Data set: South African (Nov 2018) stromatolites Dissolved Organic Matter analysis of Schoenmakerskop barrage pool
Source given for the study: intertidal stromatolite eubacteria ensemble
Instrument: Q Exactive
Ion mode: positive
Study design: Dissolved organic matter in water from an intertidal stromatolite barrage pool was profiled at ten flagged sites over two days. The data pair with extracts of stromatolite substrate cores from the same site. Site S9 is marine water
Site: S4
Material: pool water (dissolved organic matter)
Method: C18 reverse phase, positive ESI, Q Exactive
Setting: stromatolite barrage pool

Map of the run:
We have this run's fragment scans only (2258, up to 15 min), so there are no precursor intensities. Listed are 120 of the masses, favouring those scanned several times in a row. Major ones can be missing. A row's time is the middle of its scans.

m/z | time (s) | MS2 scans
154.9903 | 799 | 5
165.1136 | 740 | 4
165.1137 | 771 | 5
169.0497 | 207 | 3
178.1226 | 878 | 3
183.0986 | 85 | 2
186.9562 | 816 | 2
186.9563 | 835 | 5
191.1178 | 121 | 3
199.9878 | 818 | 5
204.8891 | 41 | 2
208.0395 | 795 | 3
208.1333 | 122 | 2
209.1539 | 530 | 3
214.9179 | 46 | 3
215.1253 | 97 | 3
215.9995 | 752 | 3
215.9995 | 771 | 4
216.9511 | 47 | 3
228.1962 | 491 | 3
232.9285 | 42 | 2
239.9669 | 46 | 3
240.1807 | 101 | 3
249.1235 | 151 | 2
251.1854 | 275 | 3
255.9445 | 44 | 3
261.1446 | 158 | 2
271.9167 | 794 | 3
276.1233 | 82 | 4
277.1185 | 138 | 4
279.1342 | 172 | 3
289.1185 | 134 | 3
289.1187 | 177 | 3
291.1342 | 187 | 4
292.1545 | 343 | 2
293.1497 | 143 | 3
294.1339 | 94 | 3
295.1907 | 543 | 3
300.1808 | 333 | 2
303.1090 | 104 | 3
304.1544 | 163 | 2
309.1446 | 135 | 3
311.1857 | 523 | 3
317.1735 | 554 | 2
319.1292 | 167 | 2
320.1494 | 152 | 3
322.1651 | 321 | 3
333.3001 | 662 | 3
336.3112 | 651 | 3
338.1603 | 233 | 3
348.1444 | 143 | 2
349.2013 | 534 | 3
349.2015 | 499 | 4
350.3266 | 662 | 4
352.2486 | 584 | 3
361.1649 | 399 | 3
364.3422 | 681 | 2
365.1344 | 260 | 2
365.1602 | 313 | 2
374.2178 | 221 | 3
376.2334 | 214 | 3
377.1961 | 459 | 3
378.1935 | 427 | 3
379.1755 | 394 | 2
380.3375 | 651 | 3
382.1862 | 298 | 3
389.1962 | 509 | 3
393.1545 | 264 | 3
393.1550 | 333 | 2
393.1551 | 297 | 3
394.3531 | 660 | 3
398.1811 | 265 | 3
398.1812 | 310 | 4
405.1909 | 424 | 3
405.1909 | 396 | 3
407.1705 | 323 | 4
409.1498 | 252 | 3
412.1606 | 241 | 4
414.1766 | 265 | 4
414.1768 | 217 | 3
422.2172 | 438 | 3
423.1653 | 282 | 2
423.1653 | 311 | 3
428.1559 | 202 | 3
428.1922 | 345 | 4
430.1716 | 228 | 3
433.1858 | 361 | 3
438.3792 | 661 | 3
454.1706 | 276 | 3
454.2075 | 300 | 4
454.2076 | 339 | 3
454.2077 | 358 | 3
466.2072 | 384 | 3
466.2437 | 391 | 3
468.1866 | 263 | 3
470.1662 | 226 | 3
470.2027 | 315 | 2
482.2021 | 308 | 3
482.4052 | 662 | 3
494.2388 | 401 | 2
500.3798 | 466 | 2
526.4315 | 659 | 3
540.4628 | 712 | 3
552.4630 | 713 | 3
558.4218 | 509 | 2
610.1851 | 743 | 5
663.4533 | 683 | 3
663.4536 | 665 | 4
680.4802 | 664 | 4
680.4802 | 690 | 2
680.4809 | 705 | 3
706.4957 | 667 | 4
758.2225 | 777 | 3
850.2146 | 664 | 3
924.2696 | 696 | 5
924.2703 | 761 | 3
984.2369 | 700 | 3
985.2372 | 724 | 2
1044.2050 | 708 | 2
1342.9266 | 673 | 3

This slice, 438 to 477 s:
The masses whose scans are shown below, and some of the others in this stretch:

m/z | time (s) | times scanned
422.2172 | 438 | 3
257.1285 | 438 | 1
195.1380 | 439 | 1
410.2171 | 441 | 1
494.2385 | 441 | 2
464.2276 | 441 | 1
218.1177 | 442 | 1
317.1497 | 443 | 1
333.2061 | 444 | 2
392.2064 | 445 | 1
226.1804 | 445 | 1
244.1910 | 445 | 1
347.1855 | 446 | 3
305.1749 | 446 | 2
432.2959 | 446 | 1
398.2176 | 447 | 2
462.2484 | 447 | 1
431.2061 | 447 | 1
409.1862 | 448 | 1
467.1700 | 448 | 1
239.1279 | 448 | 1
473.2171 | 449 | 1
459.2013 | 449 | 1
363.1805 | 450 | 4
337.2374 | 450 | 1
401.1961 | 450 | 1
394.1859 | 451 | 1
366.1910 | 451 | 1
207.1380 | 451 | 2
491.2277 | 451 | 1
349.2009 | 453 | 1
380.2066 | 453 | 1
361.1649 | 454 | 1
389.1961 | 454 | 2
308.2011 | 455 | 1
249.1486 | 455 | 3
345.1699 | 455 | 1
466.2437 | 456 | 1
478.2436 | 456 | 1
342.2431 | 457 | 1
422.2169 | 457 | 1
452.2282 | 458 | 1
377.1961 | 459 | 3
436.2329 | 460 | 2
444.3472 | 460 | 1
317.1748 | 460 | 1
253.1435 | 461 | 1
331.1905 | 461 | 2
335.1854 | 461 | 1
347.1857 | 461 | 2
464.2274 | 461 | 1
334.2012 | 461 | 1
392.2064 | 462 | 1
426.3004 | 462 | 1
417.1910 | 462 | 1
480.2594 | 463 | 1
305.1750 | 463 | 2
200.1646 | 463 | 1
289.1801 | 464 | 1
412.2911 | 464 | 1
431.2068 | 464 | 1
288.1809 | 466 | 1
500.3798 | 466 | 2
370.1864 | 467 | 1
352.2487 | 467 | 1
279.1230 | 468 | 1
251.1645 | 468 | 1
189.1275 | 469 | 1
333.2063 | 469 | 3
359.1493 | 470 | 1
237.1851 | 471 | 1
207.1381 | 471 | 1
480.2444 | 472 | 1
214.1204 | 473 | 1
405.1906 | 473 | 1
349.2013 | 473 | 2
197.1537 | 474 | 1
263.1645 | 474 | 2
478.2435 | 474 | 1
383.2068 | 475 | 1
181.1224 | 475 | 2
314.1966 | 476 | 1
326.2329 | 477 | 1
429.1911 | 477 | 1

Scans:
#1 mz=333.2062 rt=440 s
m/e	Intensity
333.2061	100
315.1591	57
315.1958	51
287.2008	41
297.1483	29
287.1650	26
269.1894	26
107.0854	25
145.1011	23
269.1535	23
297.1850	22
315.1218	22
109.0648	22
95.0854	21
Ion C20H29O4+, likely [M+H]+ of C20H28O4; structure open. Estimated probability 0.84.
Peaks: 333.2061 precursor | 315.1958 C20H27O3+ (loss of H2O) | 297.1850 C20H25O2+ (loss of 2 H2O) | 287.2008 C19H27O2+ (loss of CH2O2) | 287.1650 C18H23O3+ (loss of C2H6O) | 269.1894 C19H25O+ (loss of CH2O2 + H2O) | 269.1535 C18H21O2+ | 145.1011 C11H13+ | 109.0648 C7H9O+ | 107.0854 C8H11+ | 95.0854 C7H11+

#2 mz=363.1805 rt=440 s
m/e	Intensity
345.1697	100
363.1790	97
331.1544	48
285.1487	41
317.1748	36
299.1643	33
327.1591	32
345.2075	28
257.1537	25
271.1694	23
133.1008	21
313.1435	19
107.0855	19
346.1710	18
Ion formula C20H27O6+; adduct and structure open. Estimated probability 1.00.
Peaks: 363.1790 precursor | 345.1697 C20H25O5+ (loss of H2O) | 331.1544 C19H23O5+ (loss of CH4O) | 327.1591 C20H23O4+ (loss of 2 H2O) | 317.1748 C19H25O4+ (loss of CH2O2) | 313.1435 C19H21O4+ | 299.1643 C19H23O3+ (loss of CH2O2 + H2O) | 285.1487 C18H21O3+ (loss of C2H6O3) | 271.1694 C18H23O2+ (loss of C2H4O4) | 257.1537 C17H21O2+ | 133.1008 C10H13+ | 107.0855 C8H11+

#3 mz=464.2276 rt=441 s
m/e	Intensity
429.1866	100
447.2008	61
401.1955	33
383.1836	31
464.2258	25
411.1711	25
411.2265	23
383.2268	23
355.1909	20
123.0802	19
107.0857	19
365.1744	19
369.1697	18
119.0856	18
Ion formula probably C24H34NO8+. Estimated probability 0.79.
Peaks: 464.2258 precursor | 447.2008 C24H31O8+ (loss of NH3) | 411.2265 C21H33NO7+• | 401.1955 C23H29O6+ (loss of CH5NO2) | 369.1697 C22H25O5+ | 365.1744 C23H25O4+ | 355.1909 C22H27O4+ | 119.0856 C9H11+ | 107.0857 C8H11+

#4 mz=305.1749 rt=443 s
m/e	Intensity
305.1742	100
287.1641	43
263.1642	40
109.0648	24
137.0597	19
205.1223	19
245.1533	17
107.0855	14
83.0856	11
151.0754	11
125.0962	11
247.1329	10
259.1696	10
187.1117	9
Ion formula C18H25O4+; adduct and structure open. Estimated probability 1.00.
Peaks: 305.1742 precursor | 287.1641 C18H23O3+ (loss of H2O) | 263.1642 C16H23O3+ (loss of C2H2O) | 259.1696 C17H23O2+ (loss of CH2O2) | 247.1329 C15H19O3+ (loss of C3H6O) | 245.1533 C16H21O2+ (loss of C2H4O2) | 205.1223 C13H17O2+ | 187.1117 C13H15O+ | 151.0754 C9H11O2+ | 137.0597 C8H9O2+ | 125.0962 C8H13O+ | 109.0648 C7H9O+ | 107.0855 C8H11+ | 83.0856 C6H11+

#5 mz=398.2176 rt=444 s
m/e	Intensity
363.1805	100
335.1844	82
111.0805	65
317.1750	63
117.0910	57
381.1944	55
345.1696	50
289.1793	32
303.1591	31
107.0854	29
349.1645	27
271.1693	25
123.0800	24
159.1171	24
Ion C20H32NO7+, likely [M+NH4]+ of C20H28O7; structure open. Estimated probability 0.94.
Peaks: 363.1805 C20H27O6+ (loss of H2O + NH3) | 349.1645 C19H25O6+ | 345.1696 C20H25O5+ (loss of 2 H2O + NH3) | 335.1844 C19H27O5+ (loss of CH5NO2) | 317.1750 C19H25O4+ | 303.1591 C18H23O4+ | 289.1793 C18H25O3+ | 271.1693 C18H23O2+ | 159.1171 C12H15+ | 117.0910 C6H13O2+ | 111.0805 C7H11O+ | 107.0854 C8H11+

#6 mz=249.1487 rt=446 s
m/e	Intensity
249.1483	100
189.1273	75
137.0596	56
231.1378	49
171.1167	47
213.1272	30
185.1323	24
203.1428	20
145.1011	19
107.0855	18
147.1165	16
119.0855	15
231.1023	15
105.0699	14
Ion C15H21O3+, likely [M+H]+ of C15H20O3; structure open. Estimated probability 0.79.
Peaks: 249.1483 precursor | 231.1378 C15H19O2+ (loss of H2O) | 213.1272 C15H17O+ (loss of 2 H2O) | 203.1428 C14H19O+ (loss of CH2O2) | 189.1273 C13H17O+ (loss of C2H4O2) | 185.1323 C14H17+ (loss of CH2O2 + H2O) | 171.1167 C13H15+ (loss of C2H6O3) | 147.1165 C11H15+ | 145.1011 C11H13+ | 137.0596 C8H9O2+ | 119.0855 C9H11+ | 107.0855 C8H11+ | 105.0699 C8H9+

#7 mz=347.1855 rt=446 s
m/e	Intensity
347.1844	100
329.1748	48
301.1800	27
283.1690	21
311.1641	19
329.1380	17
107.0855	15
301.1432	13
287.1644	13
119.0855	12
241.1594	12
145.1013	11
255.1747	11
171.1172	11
Ion formula C20H27O5+; adduct and structure open. Estimated probability 1.00.
Peaks: 347.1844 precursor | 329.1748 C20H25O4+ (loss of H2O) | 311.1641 C20H23O3+ (loss of 2 H2O) | 301.1800 C19H25O3+ (loss of CH2O2) | 301.1432 C18H21O4+ (loss of C2H6O) | 287.1644 C18H23O3+ (loss of C2H4O2) | 283.1690 C19H23O2+ (loss of CH2O2 + H2O) | 255.1747 C18H23O+ (loss of C2H4O4) | 241.1594 C17H21O+ | 171.1172 C13H15+ | 145.1013 C11H13+ | 119.0855 C9H11+ | 107.0855 C8H11+

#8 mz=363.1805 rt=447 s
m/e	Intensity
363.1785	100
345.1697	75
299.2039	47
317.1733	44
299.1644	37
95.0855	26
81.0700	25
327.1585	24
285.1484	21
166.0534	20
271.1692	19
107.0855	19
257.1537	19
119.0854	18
Ion C20H27O6+, likely [M+H]+ of C20H26O6; structure open. Estimated probability 0.88.
Peaks: 363.1785 precursor | 345.1697 C20H25O5+ (loss of H2O) | 327.1585 C20H23O4+ (loss of 2 H2O) | 299.1644 C19H23O3+ (loss of CH2O2 + H2O) | 285.1484 C18H21O3+ (loss of C2H6O3) | 271.1692 C18H23O2+ (loss of C2H4O4) | 257.1537 C17H21O2+ | 119.0854 C9H11+ | 107.0855 C8H11+ | 95.0855 C7H11+ | 81.0700 C6H9+

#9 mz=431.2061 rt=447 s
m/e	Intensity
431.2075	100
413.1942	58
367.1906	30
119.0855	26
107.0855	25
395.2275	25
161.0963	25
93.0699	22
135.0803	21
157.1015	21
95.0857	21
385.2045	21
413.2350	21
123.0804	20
Ion formula C24H31O7+; adduct and structure open. Estimated probability 0.99.
Peaks: 431.2075 precursor | 413.1942 C24H29O6+ (loss of H2O) | 367.1906 C23H27O4+ (loss of CH2O2 + H2O) | 161.0963 C11H13O+ | 157.1015 C12H13+ | 135.0803 C9H11O+ | 119.0855 C9H11+ | 107.0855 C8H11+ | 95.0857 C7H11+ | 93.0699 C7H9+

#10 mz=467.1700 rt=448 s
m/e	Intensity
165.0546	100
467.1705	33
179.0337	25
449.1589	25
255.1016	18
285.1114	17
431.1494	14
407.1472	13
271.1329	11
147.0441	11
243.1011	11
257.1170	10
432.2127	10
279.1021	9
Ion formula C26H27O8+; adduct and structure open. Estimated probability 0.97.
Peaks: 467.1705 precursor | 449.1589 C26H25O7+ (loss of H2O) | 431.1494 C26H23O6+ (loss of 2 H2O) | 407.1472 C24H23O6+ (loss of C2H4O2) | 285.1114 C17H17O4+ | 279.1021 C18H15O3+ | 271.1329 C17H19O3+ | 257.1170 C16H17O3+ | 255.1016 C16H15O3+ | 243.1011 C15H15O3+ | 179.0337 C9H7O4+ | 165.0546 C9H9O3+ | 147.0441 C9H7O2+

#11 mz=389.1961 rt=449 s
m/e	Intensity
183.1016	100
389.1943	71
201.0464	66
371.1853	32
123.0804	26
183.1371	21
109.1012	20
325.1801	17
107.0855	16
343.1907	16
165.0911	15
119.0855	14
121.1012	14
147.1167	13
Ion C22H29O6+, likely [M+H]+ of C22H28O6; structure open. Estimated probability 0.78.
Peaks: 389.1943 precursor | 371.1853 C22H27O5+ (loss of H2O) | 343.1907 C21H27O4+ (loss of CH2O2) | 325.1801 C21H25O3+ (loss of CH2O2 + H2O) | 183.1371 C11H19O2+ | 183.1016 C10H15O3+ | 165.0911 C10H13O2+ | 147.1167 C11H15+ | 119.0855 C9H11+ | 109.1012 C8H13+ | 107.0855 C8H11+

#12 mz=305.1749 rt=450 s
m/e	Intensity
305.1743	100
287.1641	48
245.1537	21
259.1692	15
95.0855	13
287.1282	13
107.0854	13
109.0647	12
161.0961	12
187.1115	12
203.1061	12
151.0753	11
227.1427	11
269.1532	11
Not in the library, but it fragments like parthenolide (C=C1C(=O)OC2C1CCC(C)=CCCC1(C)OC21) offset by +56.0262 = +C3H4O. Formula C18H24O4, [M+H]+. The link is tentative.
Peaks: 305.1743 precursor | 287.1641 C18H23O3+ (loss of H2O) | 269.1532 C18H21O2+ (loss of 2 H2O) | 259.1692 C17H23O2+ (loss of CH2O2) | 245.1537 C16H21O2+ (loss of C2H4O2) | 227.1427 C16H19O+ (loss of C2H6O3) | 203.1061 C13H15O2+ | 187.1115 C13H15O+ | 161.0961 C11H13O+ | 151.0753 C9H11O2+ | 109.0647 C7H9O+ | 107.0854 C8H11+ | 95.0855 C7H11+

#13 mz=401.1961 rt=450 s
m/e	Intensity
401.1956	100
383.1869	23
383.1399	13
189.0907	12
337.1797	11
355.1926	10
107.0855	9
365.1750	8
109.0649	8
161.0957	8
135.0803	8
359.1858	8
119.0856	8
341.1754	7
Ion formula C23H29O6+; adduct and structure open. Estimated probability 0.99.
Peaks: 401.1956 precursor | 365.1750 C23H25O4+ (loss of 2 H2O) | 359.1858 C21H27O5+ (loss of C2H2O) | 341.1754 C21H25O4+ (loss of C2H4O2) | 337.1797 C22H25O3+ (loss of CH2O2 + H2O) | 189.0907 C12H13O2+ | 161.0957 C11H13O+ | 135.0803 C9H11O+ | 119.0856 C9H11+ | 109.0649 C7H9O+ | 107.0855 C8H11+

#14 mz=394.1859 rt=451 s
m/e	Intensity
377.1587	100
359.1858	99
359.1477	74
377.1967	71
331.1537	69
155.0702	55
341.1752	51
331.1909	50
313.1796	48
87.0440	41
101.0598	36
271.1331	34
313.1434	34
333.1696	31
Ion C20H28NO7+, likely [M+NH4]+ of C20H24O7; structure open. Estimated probability 1.00.
Peaks: 377.1587 C20H25O7+ (loss of NH3) | 359.1477 C20H23O6+ (loss of H2O + NH3) | 333.1696 C19H25O5+ (loss of CH3NO2) | 331.1537 C19H23O5+ (loss of CH5NO2) | 313.1434 C19H21O4+ | 271.1331 C17H19O3+ | 155.0702 C8H11O3+ | 101.0598 C5H9O2+ | 87.0440 C4H7O2+
Candidates for C20H24O7 [M+NH4]+, with the chance of each: Ailanthone, C=C1C(O)C2(O)OCC34C(CC5C(C)=CC(=O)C(O)C5(C)C23)OC(=O)CC14 (16%) | CC1C(=O)OC2CC34C5CC(C(C)(C)C)C36CC(=O)OC6OC4(C(=O)O5)C21 (12%) | CC1C(=O)OC2CC34C5CC(C(C)(C)C)C36C=COC6OC4(C(=O)O5)C21O (5%) | none of these (67%)

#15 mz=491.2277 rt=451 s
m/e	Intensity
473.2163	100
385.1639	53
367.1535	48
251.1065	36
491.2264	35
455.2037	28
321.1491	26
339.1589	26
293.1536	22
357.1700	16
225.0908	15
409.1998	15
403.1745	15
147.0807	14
Ion formula C26H35O9+; adduct and structure open. Estimated probability 0.96.
Peaks: 491.2264 precursor | 473.2163 C26H33O8+ (loss of H2O) | 409.1998 C25H29O5+ | 403.1745 C22H27O7+ (loss of C4H8O2) | 385.1639 C22H25O6+ | 357.1700 C21H25O5+ | 339.1589 C21H23O4+ | 293.1536 C20H21O2+ | 251.1065 C17H15O2+ | 225.0908 C15H13O2+ | 147.0807 C10H11O+

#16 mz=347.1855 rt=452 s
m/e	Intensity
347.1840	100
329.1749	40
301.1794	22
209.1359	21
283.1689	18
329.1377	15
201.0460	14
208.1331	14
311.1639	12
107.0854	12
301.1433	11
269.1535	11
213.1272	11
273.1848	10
Ion formula C20H27O5+; adduct and structure open. Estimated probability 1.00.
Peaks: 347.1840 precursor | 329.1749 C20H25O4+ (loss of H2O) | 311.1639 C20H23O3+ (loss of 2 H2O) | 301.1794 C19H25O3+ (loss of CH2O2) | 301.1433 C18H21O4+ (loss of C2H6O) | 283.1689 C19H23O2+ (loss of CH2O2 + H2O) | 273.1848 C18H25O2+ (loss of C2H2O3) | 269.1535 C18H21O2+ (loss of C2H6O3) | 213.1272 C15H17O+ | 107.0854 C8H11+

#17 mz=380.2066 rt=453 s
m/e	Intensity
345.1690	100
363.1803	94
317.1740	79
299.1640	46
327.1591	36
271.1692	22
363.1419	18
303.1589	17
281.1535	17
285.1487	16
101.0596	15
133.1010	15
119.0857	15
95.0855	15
Ion C20H30NO6+, likely [M+NH4]+ of C20H26O6; structure open. Estimated probability 0.96.
Peaks: 363.1803 C20H27O6+ (loss of NH3) | 345.1690 C20H25O5+ (loss of H2O + NH3) | 327.1591 C20H23O4+ (loss of 2 H2O + NH3) | 317.1740 C19H25O4+ (loss of CH5NO2) | 303.1589 C18H23O4+ (loss of C2H7NO2) | 299.1640 C19H23O3+ | 285.1487 C18H21O3+ | 281.1535 C19H21O2+ | 271.1692 C18H23O2+ | 133.1010 C10H13+ | 119.0857 C9H11+ | 101.0596 C5H9O2+ | 95.0855 C7H11+

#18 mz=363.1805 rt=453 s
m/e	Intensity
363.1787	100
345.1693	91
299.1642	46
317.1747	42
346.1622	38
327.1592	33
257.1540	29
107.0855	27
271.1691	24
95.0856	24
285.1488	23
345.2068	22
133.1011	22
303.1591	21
Ion formula C20H27O6+; adduct and structure open. Estimated probability 1.00.
Peaks: 363.1787 precursor | 345.1693 C20H25O5+ (loss of H2O) | 327.1592 C20H23O4+ (loss of 2 H2O) | 317.1747 C19H25O4+ (loss of CH2O2) | 303.1591 C18H23O4+ (loss of C2H4O2) | 299.1642 C19H23O3+ (loss of CH2O2 + H2O) | 285.1488 C18H21O3+ (loss of C2H6O3) | 271.1691 C18H23O2+ (loss of C2H4O4) | 257.1540 C17H21O2+ | 133.1011 C10H13+ | 107.0855 C8H11+ | 95.0856 C7H11+

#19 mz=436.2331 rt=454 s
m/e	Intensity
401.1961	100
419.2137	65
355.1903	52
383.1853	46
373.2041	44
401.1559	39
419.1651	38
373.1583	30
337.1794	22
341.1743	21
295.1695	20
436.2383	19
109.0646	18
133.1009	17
Ion C23H34NO7+, likely [M+NH4]+ of C23H30O7; structure open. Estimated probability 0.93.
Peaks: 401.1961 C23H29O6+ (loss of H2O + NH3) | 383.1853 C23H27O5+ (loss of 2 H2O + NH3) | 355.1903 C22H27O4+ | 341.1743 C21H25O4+ | 337.1794 C22H25O3+ | 295.1695 C20H23O2+ | 133.1009 C10H13+ | 109.0646 C7H9O+

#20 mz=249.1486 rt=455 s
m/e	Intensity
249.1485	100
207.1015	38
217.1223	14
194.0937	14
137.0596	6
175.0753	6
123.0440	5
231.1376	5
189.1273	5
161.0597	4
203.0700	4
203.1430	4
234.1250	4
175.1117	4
Ion formula C15H21O3+; adduct and structure open. Estimated probability 1.00.
Peaks: 249.1485 precursor | 231.1376 C15H19O2+ (loss of H2O) | 217.1223 C14H17O2+ (loss of CH4O) | 207.1015 C12H15O3+ (loss of C3H6) | 203.1430 C14H19O+ (loss of CH2O2) | 194.0937 C11H14O3+• | 189.1273 C13H17O+ (loss of C2H4O2) | 175.1117 C12H15O+ (loss of C3H6O2) | 175.0753 C11H11O2+ (loss of C4H10O) | 161.0597 C10H9O2+ (loss of C5H12O) | 137.0596 C8H9O2+ | 123.0440 C7H7O2+

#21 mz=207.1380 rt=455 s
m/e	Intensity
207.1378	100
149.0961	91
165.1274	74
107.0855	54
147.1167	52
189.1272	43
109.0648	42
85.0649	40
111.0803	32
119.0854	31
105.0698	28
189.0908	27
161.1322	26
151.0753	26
Ion formula C13H19O2+; adduct and structure open. Estimated probability 1.00.
Peaks: 207.1378 precursor | 189.1272 C13H17O+ (loss of H2O) | 165.1274 C11H17O+ (loss of C2H2O) | 161.1322 C12H17+ (loss of CH2O2) | 151.0753 C9H11O2+ (loss of C4H8) | 149.0961 C10H13O+ (loss of C3H6O) | 147.1167 C11H15+ (loss of C2H4O2) | 119.0854 C9H11+ (loss of C4H8O2) | 111.0803 C7H11O+ (loss of C6H8O) | 109.0648 C7H9O+ (loss of C6H10O) | 107.0855 C8H11+ | 105.0698 C8H9+ | 85.0649 C5H9O+

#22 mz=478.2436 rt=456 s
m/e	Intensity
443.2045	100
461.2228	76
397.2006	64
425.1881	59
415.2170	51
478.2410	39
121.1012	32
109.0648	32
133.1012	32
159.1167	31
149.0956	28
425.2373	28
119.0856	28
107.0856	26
Ion C25H36NO8+, likely [M+NH4]+ of C25H32O8; structure open. Estimated probability 0.95.
Peaks: 478.2410 precursor | 397.2006 C24H29O5+ | 159.1167 C12H15+ | 149.0956 C10H13O+ | 133.1012 C10H13+ | 119.0856 C9H11+ | 109.0648 C7H9O+ | 107.0856 C8H11+

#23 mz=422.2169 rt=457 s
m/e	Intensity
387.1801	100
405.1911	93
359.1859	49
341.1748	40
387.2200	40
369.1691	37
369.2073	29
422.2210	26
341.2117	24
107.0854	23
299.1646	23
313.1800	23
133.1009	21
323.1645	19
Ion C22H32NO7+, likely [M+NH4]+ of C22H28O7; structure open. Estimated probability 0.92.
Peaks: 422.2210 precursor | 405.1911 C22H29O7+ (loss of NH3) | 387.1801 C22H27O6+ (loss of H2O + NH3) | 369.1691 C22H25O5+ (loss of 2 H2O + NH3) | 359.1859 C21H27O5+ (loss of CH5NO2) | 341.1748 C21H25O4+ | 323.1645 C21H23O3+ | 313.1800 C20H25O3+ | 299.1646 C19H23O3+ | 133.1009 C10H13+ | 107.0854 C8H11+

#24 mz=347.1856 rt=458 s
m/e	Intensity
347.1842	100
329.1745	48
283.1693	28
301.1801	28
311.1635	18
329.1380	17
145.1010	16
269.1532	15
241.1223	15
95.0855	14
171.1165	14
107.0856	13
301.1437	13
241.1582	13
Ion formula C20H27O5+; adduct and structure open. Estimated probability 1.00.
Peaks: 347.1842 precursor | 329.1745 C20H25O4+ (loss of H2O) | 311.1635 C20H23O3+ (loss of 2 H2O) | 301.1801 C19H25O3+ (loss of CH2O2) | 301.1437 C18H21O4+ (loss of C2H6O) | 283.1693 C19H23O2+ (loss of CH2O2 + H2O) | 269.1532 C18H21O2+ (loss of C2H6O3) | 241.1582 C17H21O+ | 241.1223 C16H17O2+ | 171.1165 C13H15+ | 145.1010 C11H13+ | 107.0856 C8H11+ | 95.0855 C7H11+

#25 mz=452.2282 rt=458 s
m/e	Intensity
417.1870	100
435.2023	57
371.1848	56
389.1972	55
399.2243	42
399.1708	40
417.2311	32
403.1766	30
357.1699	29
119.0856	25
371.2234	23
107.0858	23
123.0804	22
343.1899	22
Ion formula C23H34NO8+; adduct and structure open. Estimated probability 1.00.
Peaks: 435.2023 C23H31O8+ (loss of NH3) | 403.1766 C22H27O7+ | 399.2243 C20H33NO7+• | 389.1972 C22H29O6+ (loss of CH5NO2) | 371.1848 C22H27O5+ | 357.1699 C21H25O5+ | 343.1899 C21H27O4+ | 119.0856 C9H11+ | 107.0858 C8H11+

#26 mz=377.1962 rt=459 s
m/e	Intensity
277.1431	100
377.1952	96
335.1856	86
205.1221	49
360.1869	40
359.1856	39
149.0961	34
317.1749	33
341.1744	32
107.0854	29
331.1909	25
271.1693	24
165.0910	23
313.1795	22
Ion formula C21H29O6+; adduct and structure open. Estimated probability 0.99.
Peaks: 377.1952 precursor | 359.1856 C21H27O5+ (loss of H2O) | 341.1744 C21H25O4+ (loss of 2 H2O) | 335.1856 C19H27O5+ (loss of C2H2O) | 331.1909 C20H27O4+ (loss of CH2O2) | 317.1749 C19H25O4+ (loss of C2H4O2) | 313.1795 C20H25O3+ (loss of CH2O2 + H2O) | 277.1431 C16H21O4+ | 271.1693 C18H23O2+ | 205.1221 C13H17O2+ | 165.0910 C10H13O2+ | 149.0961 C10H13O+ | 107.0854 C8H11+

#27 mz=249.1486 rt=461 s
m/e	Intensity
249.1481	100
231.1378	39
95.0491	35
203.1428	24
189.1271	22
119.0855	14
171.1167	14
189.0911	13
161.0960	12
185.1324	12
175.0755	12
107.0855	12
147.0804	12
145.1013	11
Ion C15H21O3+, likely [M+H]+ of C15H20O3; structure open. Estimated probability 0.81.
Peaks: 249.1481 precursor | 231.1378 C15H19O2+ (loss of H2O) | 203.1428 C14H19O+ (loss of CH2O2) | 189.1271 C13H17O+ (loss of C2H4O2) | 189.0911 C12H13O2+ (loss of C3H8O) | 185.1324 C14H17+ (loss of CH2O2 + H2O) | 175.0755 C11H11O2+ (loss of C4H10O) | 171.1167 C13H15+ (loss of C2H6O3) | 161.0960 C11H13O+ (loss of C4H8O2) | 147.0804 C10H11O+ | 145.1013 C11H13+ | 119.0855 C9H11+ | 107.0855 C8H11+ | 95.0491 C6H7O+

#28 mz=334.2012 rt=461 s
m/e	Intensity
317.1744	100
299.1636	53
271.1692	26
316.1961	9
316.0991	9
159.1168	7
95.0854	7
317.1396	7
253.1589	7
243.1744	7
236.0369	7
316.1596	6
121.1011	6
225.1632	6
Ion C19H28NO4+, likely [M+NH4]+ of C19H24O4; structure open. Estimated probability 0.96.
Peaks: 317.1744 C19H25O4+ (loss of NH3) | 299.1636 C19H23O3+ (loss of H2O + NH3) | 271.1692 C18H23O2+ (loss of CH5NO2) | 253.1589 C18H21O+ | 243.1744 C17H23O+ (loss of C2H5NO3) | 225.1632 C17H21+ | 159.1168 C12H15+ | 95.0854 C7H11+

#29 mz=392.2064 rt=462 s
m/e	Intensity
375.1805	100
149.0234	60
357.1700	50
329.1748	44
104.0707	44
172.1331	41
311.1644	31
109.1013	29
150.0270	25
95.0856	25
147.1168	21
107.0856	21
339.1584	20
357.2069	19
Ion formula probably C21H30NO6+. Estimated probability 0.85.
Peaks: 375.1805 C21H27O6+ (loss of NH3) | 357.1700 C21H25O5+ (loss of H2O + NH3) | 339.1584 C21H23O4+ (loss of 2 H2O + NH3) | 329.1748 C20H25O4+ (loss of CH5NO2) | 311.1644 C20H23O3+ | 172.1331 C9H18NO2+ | 149.0234 C8H5O3+ | 147.1168 C11H15+ | 109.1013 C8H13+ | 107.0856 C8H11+ | 95.0856 C7H11+

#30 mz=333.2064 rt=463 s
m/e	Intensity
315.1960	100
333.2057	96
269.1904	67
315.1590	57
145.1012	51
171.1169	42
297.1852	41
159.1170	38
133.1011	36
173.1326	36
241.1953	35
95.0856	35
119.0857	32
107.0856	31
Ion formula C20H29O4+; adduct and structure open. Estimated probability 1.00.
Peaks: 333.2057 precursor | 315.1960 C20H27O3+ (loss of H2O) | 297.1852 C20H25O2+ (loss of 2 H2O) | 269.1904 C19H25O+ (loss of CH2O2 + H2O) | 241.1953 C18H25+ (loss of C2H4O4) | 173.1326 C13H17+ | 171.1169 C13H15+ | 159.1170 C12H15+ | 145.1012 C11H13+ | 133.1011 C10H13+ | 119.0857 C9H11+ | 107.0856 C8H11+ | 95.0856 C7H11+

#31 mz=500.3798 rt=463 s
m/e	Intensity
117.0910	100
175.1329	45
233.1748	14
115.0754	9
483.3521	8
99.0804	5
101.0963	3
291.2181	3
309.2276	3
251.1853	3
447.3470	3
Likely PPG (8), CC(O)COC(C)COC(C)COC(C)COC(C)COC(C)COC(C)COC(C)CO (C24H50O9, [M+NH4]+). Estimated probability 0.77.
Peaks: 483.3521 C24H51O9+ (loss of NH3) | 233.1748 C12H25O4+ | 175.1329 C9H19O3+ | 117.0910 C6H13O2+ | 115.0754 C6H11O2+ | 99.0804 C6H11O+
Candidates for C24H50O9 [M+NH4]+, with the chance of each: PPG (8), CC(O)COC(C)COC(C)COC(C)COC(C)COC(C)COC(C)COC(C)CO (77%) | OCCCOCCCOCCCOCCCOCCCOCCCOCCCOCCCO (5%) | CC(O)COC(C)COC(C)COC(C)COCC(C)OCC(C)OCC(C)OCC(C)O (4%) | none of these (14%)

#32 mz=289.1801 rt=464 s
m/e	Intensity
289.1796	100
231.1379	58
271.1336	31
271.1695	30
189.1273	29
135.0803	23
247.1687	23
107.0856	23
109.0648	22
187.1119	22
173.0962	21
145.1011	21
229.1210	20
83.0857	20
Ion formula C18H25O3+; adduct and structure open. Estimated probability 0.99.
Peaks: 289.1796 precursor | 271.1695 C18H23O2+ (loss of H2O) | 247.1687 C16H23O2+ (loss of C2H2O) | 231.1379 C15H19O2+ (loss of C3H6O) | 189.1273 C13H17O+ | 187.1119 C13H15O+ | 173.0962 C12H13O+ | 145.1011 C11H13+ | 135.0803 C9H11O+ | 109.0648 C7H9O+ | 107.0856 C8H11+ | 83.0857 C6H11+

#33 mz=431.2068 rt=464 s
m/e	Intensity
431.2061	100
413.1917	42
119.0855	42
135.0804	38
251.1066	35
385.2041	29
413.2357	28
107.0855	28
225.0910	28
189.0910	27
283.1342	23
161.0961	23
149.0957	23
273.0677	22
Ion formula C24H31O7+; adduct and structure open. Estimated probability 0.95.
Peaks: 431.2061 precursor | 251.1066 C17H15O2+ | 225.0910 C15H13O2+ | 189.0910 C12H13O2+ | 161.0961 C11H13O+ | 149.0957 C10H13O+ | 135.0804 C9H11O+ | 119.0855 C9H11+ | 107.0855 C8H11+

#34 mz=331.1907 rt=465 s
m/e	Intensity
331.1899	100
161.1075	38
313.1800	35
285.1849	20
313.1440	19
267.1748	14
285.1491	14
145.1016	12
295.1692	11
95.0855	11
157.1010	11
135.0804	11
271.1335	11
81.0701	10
Ion formula C20H27O4+; adduct and structure open. Estimated probability 1.00.
Peaks: 331.1899 precursor | 313.1800 C20H25O3+ (loss of H2O) | 295.1692 C20H23O2+ (loss of 2 H2O) | 285.1849 C19H25O2+ (loss of CH2O2) | 285.1491 C18H21O3+ (loss of C2H6O) | 271.1335 C17H19O3+ (loss of C3H8O) | 267.1748 C19H23O+ (loss of CH2O2 + H2O) | 157.1010 C12H13+ | 145.1016 C11H13+ | 135.0804 C9H11O+ | 95.0855 C7H11+ | 81.0701 C6H9+

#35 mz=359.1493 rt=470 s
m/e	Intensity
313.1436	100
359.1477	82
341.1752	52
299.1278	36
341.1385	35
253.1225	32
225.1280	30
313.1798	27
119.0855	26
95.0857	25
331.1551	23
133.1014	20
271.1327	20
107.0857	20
Ion formula C20H23O6+; adduct and structure open. Estimated probability 1.00.
Peaks: 359.1477 precursor | 341.1385 C20H21O5+ (loss of H2O) | 331.1551 C19H23O5+ (loss of CO) | 313.1436 C19H21O4+ (loss of CH2O2) | 299.1278 C18H19O4+ (loss of C2H4O2) | 271.1327 C17H19O3+ (loss of C3H4O3) | 253.1225 C17H17O2+ | 225.1280 C16H17O+ | 133.1014 C10H13+ | 119.0855 C9H11+ | 107.0857 C8H11+ | 95.0857 C7H11+
Candidates for C20H24O7 [M+H-H2O]+, with the chance of each: Ailanthone, C=C1C(O)C2(O)OCC34C(CC5C(C)=CC(=O)C(O)C5(C)C23)OC(=O)CC14 (16%) | none of these (84%)

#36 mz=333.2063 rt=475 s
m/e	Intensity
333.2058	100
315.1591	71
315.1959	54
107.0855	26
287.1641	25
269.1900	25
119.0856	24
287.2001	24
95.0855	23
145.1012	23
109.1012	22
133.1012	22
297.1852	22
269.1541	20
Ion C20H29O4+, likely [M+H]+ of C20H28O4; structure open. Estimated probability 0.88.
Peaks: 333.2058 precursor | 315.1959 C20H27O3+ (loss of H2O) | 297.1852 C20H25O2+ (loss of 2 H2O) | 287.2001 C19H27O2+ (loss of CH2O2) | 287.1641 C18H23O3+ (loss of C2H6O) | 269.1900 C19H25O+ (loss of CH2O2 + H2O) | 269.1541 C18H21O2+ | 145.1012 C11H13+ | 133.1012 C10H13+ | 119.0856 C9H11+ | 109.1012 C8H13+ | 107.0855 C8H11+ | 95.0855 C7H11+

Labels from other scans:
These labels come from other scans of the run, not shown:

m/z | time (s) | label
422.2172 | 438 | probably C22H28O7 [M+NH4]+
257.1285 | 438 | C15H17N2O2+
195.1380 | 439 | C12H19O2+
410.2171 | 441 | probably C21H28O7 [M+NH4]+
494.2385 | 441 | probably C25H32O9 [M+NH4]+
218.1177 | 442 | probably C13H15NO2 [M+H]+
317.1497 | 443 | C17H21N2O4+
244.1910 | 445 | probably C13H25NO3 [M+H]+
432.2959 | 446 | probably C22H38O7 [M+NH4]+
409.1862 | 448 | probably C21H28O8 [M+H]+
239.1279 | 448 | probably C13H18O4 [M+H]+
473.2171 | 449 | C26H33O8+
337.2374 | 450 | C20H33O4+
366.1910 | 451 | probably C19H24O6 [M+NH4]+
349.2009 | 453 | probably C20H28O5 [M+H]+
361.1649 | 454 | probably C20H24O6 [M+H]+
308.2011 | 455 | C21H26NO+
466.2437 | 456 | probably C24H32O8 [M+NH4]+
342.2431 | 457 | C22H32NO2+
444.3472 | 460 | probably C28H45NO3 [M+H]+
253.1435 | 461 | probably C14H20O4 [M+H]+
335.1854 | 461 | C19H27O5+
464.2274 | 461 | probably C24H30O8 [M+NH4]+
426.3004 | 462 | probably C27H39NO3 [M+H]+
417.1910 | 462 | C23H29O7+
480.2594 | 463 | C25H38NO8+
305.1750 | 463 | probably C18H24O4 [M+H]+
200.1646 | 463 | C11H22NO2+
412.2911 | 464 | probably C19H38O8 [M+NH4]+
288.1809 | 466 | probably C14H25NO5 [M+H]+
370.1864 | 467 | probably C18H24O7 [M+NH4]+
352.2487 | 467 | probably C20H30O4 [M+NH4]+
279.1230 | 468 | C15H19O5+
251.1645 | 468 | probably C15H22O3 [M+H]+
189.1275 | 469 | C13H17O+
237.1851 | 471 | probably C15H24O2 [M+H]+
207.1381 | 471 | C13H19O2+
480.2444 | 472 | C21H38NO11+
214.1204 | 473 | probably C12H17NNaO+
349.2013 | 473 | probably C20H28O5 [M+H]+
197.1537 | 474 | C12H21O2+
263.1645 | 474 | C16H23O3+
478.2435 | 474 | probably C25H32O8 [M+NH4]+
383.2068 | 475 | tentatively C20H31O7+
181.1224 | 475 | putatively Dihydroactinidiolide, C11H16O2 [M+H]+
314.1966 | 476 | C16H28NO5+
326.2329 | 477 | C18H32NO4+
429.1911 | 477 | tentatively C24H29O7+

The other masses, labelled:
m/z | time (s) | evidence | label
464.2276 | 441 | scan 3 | tentatively C24H34NO8+
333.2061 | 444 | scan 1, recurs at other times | probably C20H28O4 [M+H]+ (perhaps background, or a peak's tail)
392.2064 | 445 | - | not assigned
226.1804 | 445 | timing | probably [M+H-H2O]+ of the molecule that gives 244.1910 (C13H25NO3)
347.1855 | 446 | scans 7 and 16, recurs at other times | C20H27O5+ (perhaps background, or a peak's tail)
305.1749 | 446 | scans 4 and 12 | probably C18H24O4 [M+H]+
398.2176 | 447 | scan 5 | probably C20H28O7 [M+NH4]+
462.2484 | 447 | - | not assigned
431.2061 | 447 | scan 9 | C24H31O7+
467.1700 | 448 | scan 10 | C26H27O8+
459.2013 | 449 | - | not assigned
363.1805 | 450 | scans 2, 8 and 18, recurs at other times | probably C20H26O6 [M+H]+ (perhaps background, or a peak's tail)
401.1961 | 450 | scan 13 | C23H29O6+
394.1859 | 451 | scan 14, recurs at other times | probably C20H24O7 [M+NH4]+ (perhaps background, or a peak's tail)
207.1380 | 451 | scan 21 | C13H19O2+
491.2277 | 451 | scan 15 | C26H35O9+
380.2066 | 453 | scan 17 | probably C20H26O6 [M+NH4]+
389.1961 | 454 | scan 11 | probably C22H28O6 [M+H]+
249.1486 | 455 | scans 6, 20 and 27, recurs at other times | probably C15H20O3 [M+H]+ (perhaps background, or a peak's tail)
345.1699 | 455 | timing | probably [M+H-H2O]+ of the molecule that gives 380.2066 (C20H26O6)
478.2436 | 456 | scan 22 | probably C25H32O8 [M+NH4]+
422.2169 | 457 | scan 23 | probably C22H28O7 [M+NH4]+
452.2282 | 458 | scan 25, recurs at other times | C23H34NO8+ (perhaps background, or a peak's tail)
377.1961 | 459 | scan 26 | C21H29O6+
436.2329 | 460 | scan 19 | probably C23H30O7 [M+NH4]+
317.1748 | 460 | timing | probably [M+H]+ of the molecule that gives 334.2012 (C19H24O4)
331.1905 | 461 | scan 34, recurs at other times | C20H27O4+ (perhaps background, or a peak's tail)
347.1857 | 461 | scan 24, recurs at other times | C20H27O5+ (perhaps background, or a peak's tail)
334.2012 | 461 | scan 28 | probably C19H24O4 [M+NH4]+
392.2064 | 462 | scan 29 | tentatively C21H30NO6+
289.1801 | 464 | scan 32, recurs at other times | C18H25O3+ (perhaps background, or a peak's tail)
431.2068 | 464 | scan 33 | C24H31O7+
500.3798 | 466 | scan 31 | likely PPG (8), C24H50O9 [M+NH4]+, usually a lab contaminant
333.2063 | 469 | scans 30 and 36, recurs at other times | probably C20H28O4 [M+H]+ (perhaps background, or a peak's tail)
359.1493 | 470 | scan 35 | C20H23O6+
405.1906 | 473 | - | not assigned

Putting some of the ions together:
- At 445 s, 2 masses probably come from one molecule, C13H25NO3: 244.1910 [M+H]+ and 226.1804 [M+H-H2O]+.
- At 453 s, 2 masses probably come from one molecule, C20H26O6: 380.2066 [M+NH4]+ and 345.1699 [M+H-H2O]+.
- At 461 s, 2 masses probably come from one molecule, C19H24O4: 334.2012 [M+NH4]+ and 317.1748 [M+H]+.